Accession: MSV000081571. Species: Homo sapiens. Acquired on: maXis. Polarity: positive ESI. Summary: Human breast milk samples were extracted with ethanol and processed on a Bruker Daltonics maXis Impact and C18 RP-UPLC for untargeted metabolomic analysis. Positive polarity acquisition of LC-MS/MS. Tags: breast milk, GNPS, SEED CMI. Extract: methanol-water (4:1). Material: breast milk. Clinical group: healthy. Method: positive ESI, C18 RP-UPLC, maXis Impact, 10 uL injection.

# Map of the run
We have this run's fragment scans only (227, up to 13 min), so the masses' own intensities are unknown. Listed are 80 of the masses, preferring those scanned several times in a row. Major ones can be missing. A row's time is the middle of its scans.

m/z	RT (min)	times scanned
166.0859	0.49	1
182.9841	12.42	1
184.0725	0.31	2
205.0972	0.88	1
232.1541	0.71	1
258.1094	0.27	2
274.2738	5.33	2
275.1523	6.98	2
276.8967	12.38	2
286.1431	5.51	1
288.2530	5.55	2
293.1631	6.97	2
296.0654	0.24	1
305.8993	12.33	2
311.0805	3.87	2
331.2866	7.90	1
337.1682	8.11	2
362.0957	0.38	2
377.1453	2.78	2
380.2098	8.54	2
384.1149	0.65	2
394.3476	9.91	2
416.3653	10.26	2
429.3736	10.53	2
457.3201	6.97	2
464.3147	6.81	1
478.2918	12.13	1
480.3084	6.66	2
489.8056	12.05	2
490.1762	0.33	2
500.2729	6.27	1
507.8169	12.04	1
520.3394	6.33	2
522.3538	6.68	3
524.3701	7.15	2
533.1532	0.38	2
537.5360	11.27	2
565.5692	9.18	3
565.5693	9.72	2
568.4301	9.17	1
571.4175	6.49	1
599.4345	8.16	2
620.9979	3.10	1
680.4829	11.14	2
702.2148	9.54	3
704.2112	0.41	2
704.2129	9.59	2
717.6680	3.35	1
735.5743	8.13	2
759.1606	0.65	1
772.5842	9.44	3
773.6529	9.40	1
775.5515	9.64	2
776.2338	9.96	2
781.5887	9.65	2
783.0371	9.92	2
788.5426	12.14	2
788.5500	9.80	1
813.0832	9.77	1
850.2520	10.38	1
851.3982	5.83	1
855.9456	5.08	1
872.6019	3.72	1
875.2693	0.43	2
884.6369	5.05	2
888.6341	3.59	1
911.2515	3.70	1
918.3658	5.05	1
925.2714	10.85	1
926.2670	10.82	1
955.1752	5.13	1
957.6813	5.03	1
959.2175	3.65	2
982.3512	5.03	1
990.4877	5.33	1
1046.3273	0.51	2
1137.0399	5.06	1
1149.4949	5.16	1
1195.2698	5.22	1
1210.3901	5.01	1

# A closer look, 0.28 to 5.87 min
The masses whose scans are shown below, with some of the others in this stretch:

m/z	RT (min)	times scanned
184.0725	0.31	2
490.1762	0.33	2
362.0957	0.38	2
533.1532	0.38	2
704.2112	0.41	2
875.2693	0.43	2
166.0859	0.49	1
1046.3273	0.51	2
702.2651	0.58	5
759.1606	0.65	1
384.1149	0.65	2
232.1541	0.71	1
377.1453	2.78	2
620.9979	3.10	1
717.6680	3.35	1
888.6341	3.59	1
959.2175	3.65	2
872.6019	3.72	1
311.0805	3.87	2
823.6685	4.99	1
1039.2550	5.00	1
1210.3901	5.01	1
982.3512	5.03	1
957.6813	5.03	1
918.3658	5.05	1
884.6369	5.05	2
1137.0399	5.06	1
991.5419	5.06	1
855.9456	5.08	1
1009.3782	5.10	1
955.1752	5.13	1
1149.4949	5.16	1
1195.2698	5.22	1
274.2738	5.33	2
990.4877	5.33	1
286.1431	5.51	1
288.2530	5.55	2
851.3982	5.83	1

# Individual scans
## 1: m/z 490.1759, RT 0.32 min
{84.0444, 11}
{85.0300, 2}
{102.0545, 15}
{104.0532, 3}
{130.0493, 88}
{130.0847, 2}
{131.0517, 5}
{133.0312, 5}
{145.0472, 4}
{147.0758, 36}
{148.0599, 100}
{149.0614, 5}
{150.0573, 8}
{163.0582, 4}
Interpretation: Probably not a sample metabolite as such: magnesium adduct ion, MgC17H30N4O11+. Estimated probability 0.56.

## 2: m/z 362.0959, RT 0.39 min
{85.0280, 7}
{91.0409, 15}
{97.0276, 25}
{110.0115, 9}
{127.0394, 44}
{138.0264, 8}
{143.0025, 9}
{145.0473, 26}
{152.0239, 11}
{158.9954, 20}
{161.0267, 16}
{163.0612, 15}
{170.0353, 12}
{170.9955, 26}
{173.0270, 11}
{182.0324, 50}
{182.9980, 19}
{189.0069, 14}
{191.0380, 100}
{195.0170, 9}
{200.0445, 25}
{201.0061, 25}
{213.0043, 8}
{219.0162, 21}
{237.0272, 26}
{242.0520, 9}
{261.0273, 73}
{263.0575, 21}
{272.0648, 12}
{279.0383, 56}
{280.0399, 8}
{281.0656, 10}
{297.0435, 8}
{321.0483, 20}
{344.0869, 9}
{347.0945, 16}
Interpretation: Neutral losses: C6H10O5 to 200.0445, C6H12O6 to 182.0324. Low-mass fragments fit 127.0394 C6H7O3+, 85.0280 C4H5O2+.

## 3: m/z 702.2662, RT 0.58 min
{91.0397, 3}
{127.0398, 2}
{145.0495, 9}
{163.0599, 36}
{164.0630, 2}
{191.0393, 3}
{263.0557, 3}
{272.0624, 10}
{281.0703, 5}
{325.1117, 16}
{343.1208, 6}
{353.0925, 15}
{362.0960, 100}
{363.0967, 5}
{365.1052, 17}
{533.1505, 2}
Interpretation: Best ion formula, uncertain: C24H48NO22+. This ion alone may not settle the call.

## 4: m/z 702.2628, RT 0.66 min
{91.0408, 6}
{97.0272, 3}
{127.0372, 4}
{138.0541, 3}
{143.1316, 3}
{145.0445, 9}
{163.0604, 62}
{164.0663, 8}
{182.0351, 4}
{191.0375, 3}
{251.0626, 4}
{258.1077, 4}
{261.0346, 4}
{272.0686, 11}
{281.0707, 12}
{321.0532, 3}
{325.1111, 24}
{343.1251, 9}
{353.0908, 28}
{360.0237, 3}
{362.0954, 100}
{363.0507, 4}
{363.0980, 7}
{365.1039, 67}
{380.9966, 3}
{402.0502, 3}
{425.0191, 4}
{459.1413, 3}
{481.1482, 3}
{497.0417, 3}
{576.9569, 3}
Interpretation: Not annotated.

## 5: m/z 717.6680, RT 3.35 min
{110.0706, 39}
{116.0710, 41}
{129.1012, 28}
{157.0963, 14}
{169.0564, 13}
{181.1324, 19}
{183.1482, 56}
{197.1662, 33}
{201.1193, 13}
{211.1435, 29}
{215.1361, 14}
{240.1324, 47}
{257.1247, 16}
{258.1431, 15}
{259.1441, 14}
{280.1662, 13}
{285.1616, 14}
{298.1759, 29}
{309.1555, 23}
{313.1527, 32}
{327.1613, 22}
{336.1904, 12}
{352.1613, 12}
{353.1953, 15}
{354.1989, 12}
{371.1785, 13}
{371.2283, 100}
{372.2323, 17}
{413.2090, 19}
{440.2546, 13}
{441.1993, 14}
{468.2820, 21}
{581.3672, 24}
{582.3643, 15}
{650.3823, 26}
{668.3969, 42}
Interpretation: Low-mass fragments fit 116.0710 C5H10NO2+, 110.0706 C5H8N3+.

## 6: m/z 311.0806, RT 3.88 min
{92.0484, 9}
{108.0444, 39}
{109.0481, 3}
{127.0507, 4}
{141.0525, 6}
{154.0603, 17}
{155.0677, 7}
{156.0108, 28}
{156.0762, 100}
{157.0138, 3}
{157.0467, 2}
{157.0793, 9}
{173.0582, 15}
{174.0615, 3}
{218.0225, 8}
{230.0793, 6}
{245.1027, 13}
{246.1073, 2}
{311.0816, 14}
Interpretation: [M+H]+ of C12H14N4O4S, probably Sulfadimethoxine, COc1cc(NS(=O)(=O)c2ccc(N)cc2)nc(OC)n1. Estimated probability 0.78. Class: Benzene and substituted derivatives.
Peaks: 92.0484 C6H6N+ (piece *c1ccc(N)cc1); 108.0444 C6H6NO+; 154.0603 C6H8N3O2+ (piece *Nc1cc(OC)nc(OC)n1); 156.0108 C6H6NO2S+ (piece *S(=O)(=O)c1ccc(N)cc1); 156.0762 C6H10N3O2+ (piece *Nc1cc(OC)nc(OC)n1); 173.0582 C9H7N3O+•; 218.0225 C6H8N3O4S+ (piece *S(=O)(=O)Nc1cc(OC)nc(OC)n1); 245.1027 C12H13N4O2+; 311.0816 precursor
Chance of each structure for C12H14N4O4S [M+H]+: 78% Sulfadimethoxine, COc1cc(NS(=O)(=O)c2ccc(N)cc2)nc(OC)n1; 9% sulphamoprine, COc1cc(OC)nc(NS(=O)(=O)c2ccc(N)cc2)n1; 5% Sulfadoxine, COc1ncnc(NS(=O)(=O)c2ccc(N)cc2)c1OC; 8% something else

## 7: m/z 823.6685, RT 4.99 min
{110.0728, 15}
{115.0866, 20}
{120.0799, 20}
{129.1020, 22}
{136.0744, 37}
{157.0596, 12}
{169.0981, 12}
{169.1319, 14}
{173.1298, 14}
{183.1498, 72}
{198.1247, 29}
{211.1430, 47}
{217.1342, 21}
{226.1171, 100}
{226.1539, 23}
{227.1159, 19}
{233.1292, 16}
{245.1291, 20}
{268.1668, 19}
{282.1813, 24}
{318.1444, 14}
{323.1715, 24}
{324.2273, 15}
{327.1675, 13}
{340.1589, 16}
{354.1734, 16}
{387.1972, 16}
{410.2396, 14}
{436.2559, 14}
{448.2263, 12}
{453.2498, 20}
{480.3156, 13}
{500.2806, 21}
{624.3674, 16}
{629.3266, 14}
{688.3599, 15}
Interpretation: Low-mass fragments fit 129.1020 C6H13N2O+, 120.0799 C8H10N+, 115.0866 C5H11N2O+.

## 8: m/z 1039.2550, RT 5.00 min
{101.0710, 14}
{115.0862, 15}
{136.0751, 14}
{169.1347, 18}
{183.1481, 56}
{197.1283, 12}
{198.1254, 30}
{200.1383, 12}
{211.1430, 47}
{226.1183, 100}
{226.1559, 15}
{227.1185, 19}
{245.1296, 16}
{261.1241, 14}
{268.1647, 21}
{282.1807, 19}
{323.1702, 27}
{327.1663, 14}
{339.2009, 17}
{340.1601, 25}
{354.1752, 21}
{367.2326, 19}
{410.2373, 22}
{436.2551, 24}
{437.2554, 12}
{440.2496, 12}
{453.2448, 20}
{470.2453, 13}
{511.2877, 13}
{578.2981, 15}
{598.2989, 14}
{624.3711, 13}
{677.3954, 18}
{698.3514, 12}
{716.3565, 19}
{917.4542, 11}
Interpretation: Low-mass fragments fit 115.0862 C5H11N2O+, 101.0710 C4H9N2O+.

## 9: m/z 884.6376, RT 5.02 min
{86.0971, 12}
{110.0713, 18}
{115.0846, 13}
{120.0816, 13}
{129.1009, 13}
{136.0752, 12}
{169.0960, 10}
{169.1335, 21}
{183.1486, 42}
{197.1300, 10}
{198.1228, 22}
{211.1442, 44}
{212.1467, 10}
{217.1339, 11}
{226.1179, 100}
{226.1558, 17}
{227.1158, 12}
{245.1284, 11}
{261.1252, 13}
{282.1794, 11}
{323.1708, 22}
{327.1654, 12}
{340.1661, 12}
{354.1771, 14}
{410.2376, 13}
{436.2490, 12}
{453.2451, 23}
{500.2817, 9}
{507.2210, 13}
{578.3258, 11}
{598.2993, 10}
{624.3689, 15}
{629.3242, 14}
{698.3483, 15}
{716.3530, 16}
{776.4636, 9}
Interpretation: Low-mass fragments fit 169.1335 C9H17N2O+, 86.0971 C5H12N+.

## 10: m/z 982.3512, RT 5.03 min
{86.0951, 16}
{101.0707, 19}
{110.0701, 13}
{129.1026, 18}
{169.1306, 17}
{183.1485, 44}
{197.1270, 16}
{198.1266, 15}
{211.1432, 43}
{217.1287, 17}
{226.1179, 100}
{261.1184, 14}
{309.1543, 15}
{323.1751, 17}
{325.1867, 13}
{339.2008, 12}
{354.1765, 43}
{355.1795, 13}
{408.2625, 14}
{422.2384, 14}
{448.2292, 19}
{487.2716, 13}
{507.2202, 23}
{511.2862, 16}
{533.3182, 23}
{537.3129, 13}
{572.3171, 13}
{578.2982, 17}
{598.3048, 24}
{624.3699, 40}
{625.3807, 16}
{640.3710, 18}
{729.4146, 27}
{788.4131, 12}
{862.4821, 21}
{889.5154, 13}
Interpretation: Low-mass fragments fit 129.1026 C6H13N2O+, 101.0707 C4H9N2O+.

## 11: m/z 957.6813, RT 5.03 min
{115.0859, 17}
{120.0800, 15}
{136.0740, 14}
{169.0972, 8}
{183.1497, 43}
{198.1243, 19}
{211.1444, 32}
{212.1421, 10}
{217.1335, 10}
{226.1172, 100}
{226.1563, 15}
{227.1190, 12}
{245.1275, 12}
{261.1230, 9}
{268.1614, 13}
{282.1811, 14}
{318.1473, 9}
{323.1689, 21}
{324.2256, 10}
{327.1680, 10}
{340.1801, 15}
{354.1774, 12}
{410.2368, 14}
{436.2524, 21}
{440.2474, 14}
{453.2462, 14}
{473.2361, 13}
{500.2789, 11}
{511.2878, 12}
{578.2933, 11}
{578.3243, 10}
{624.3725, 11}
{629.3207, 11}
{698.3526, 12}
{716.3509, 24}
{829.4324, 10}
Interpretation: Low-mass fragments fit 120.0800 C8H10N+, 115.0859 C5H11N2O+.

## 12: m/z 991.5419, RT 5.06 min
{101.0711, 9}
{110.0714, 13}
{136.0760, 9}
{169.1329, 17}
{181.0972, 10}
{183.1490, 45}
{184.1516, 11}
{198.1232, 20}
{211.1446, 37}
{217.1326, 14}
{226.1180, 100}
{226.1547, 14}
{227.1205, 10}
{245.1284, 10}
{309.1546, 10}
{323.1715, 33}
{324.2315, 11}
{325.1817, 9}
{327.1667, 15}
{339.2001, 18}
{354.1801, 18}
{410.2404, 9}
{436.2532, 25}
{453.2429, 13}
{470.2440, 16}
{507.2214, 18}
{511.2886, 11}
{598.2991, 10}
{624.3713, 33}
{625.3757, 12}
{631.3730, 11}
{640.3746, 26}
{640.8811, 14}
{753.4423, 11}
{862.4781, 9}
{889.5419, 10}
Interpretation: Low-mass fragments fit 136.0760 C8H10NO+, 101.0711 C4H9N2O+.

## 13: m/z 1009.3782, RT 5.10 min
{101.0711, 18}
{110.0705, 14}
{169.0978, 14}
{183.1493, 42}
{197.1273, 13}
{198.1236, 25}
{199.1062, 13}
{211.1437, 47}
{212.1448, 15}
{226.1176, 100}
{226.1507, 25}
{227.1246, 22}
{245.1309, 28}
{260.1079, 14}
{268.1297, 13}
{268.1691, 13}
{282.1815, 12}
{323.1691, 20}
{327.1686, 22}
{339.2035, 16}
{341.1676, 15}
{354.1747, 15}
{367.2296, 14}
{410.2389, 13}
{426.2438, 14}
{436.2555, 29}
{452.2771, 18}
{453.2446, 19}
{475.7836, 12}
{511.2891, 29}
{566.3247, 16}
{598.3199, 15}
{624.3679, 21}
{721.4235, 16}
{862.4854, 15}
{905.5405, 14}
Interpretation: Low-mass fragments fit 110.0705 C5H8N3+, 101.0711 C4H9N2O+.

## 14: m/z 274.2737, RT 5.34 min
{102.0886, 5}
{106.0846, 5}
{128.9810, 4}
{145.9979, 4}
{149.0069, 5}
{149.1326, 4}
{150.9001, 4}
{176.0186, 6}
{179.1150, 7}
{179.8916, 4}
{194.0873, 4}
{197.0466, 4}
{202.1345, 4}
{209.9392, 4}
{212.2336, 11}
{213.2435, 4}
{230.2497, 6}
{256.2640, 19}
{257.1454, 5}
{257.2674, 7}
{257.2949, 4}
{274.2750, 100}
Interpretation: Ion C16H36NO2+, likely [M+H]+ of C16H35NO2; structure open.

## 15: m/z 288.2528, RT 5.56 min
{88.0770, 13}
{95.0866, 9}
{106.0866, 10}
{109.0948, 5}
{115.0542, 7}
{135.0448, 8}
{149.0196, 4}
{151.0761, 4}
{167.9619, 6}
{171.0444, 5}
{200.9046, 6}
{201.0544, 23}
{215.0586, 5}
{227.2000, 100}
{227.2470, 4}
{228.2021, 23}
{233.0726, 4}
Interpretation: Tentatively Lauryl diethanolamide, CCCCCCCCCCCC(=O)N(CCO)CCO or a related isomer (C16H33NO3, [M+H]+). Estimated probability 0.53. Class: Fatty Acyls. This scan alone may not settle the call.
Peaks: 106.0866 C4H12NO2+; 227.2000 C14H27O2+

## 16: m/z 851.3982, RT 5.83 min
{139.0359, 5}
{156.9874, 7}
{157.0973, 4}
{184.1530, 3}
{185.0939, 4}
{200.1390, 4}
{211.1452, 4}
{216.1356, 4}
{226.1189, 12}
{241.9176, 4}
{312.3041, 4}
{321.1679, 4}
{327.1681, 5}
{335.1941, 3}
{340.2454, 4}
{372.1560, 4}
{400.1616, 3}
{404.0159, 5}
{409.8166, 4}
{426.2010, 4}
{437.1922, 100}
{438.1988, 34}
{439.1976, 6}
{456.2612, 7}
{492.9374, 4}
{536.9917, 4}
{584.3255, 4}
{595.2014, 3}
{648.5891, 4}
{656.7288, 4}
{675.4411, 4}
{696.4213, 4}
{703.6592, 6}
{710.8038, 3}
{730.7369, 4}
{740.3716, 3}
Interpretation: Best ion formula, uncertain: C48H60NaO12+. This scan alone may not settle the call. Estimated probability 0.77.
Peaks: 139.0359 C5H8NaO3+; 185.0939 C11H14NaO+; 226.1189 C12H18O4+•; 437.1922 C24H30NaO6+

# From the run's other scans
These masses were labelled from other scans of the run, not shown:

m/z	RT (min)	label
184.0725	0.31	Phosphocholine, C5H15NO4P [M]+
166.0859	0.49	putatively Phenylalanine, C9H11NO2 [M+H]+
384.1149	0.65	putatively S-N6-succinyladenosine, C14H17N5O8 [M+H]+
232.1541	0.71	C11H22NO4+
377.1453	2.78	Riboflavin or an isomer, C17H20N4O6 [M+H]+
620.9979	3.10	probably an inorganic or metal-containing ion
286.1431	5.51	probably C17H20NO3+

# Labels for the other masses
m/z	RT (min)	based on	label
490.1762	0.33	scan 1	probably a magnesium adduct ion
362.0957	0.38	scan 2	not assigned
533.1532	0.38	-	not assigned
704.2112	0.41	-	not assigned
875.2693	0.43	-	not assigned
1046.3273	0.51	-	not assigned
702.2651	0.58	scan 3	tentatively C24H48NO22+
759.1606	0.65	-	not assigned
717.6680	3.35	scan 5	not assigned
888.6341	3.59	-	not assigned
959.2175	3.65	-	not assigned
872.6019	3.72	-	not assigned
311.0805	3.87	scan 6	likely Sulfadimethoxine, C12H14N4O4S [M+H]+, often an added standard
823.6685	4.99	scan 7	not assigned
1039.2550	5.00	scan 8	not assigned
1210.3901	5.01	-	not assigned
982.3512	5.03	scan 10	not assigned
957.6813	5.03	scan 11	not assigned
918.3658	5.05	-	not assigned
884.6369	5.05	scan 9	not assigned
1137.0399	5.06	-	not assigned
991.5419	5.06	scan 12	not assigned
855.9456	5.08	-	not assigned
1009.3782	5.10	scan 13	not assigned
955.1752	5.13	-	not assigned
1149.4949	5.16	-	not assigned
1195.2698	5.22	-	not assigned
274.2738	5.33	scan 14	probably C16H35NO2 [M+H]+
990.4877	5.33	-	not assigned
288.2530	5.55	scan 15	tentatively Lauryl diethanolamide or an isomer, C16H33NO3 [M+H]+, usually a lab contaminant
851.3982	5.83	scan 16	tentatively C48H60NaO12+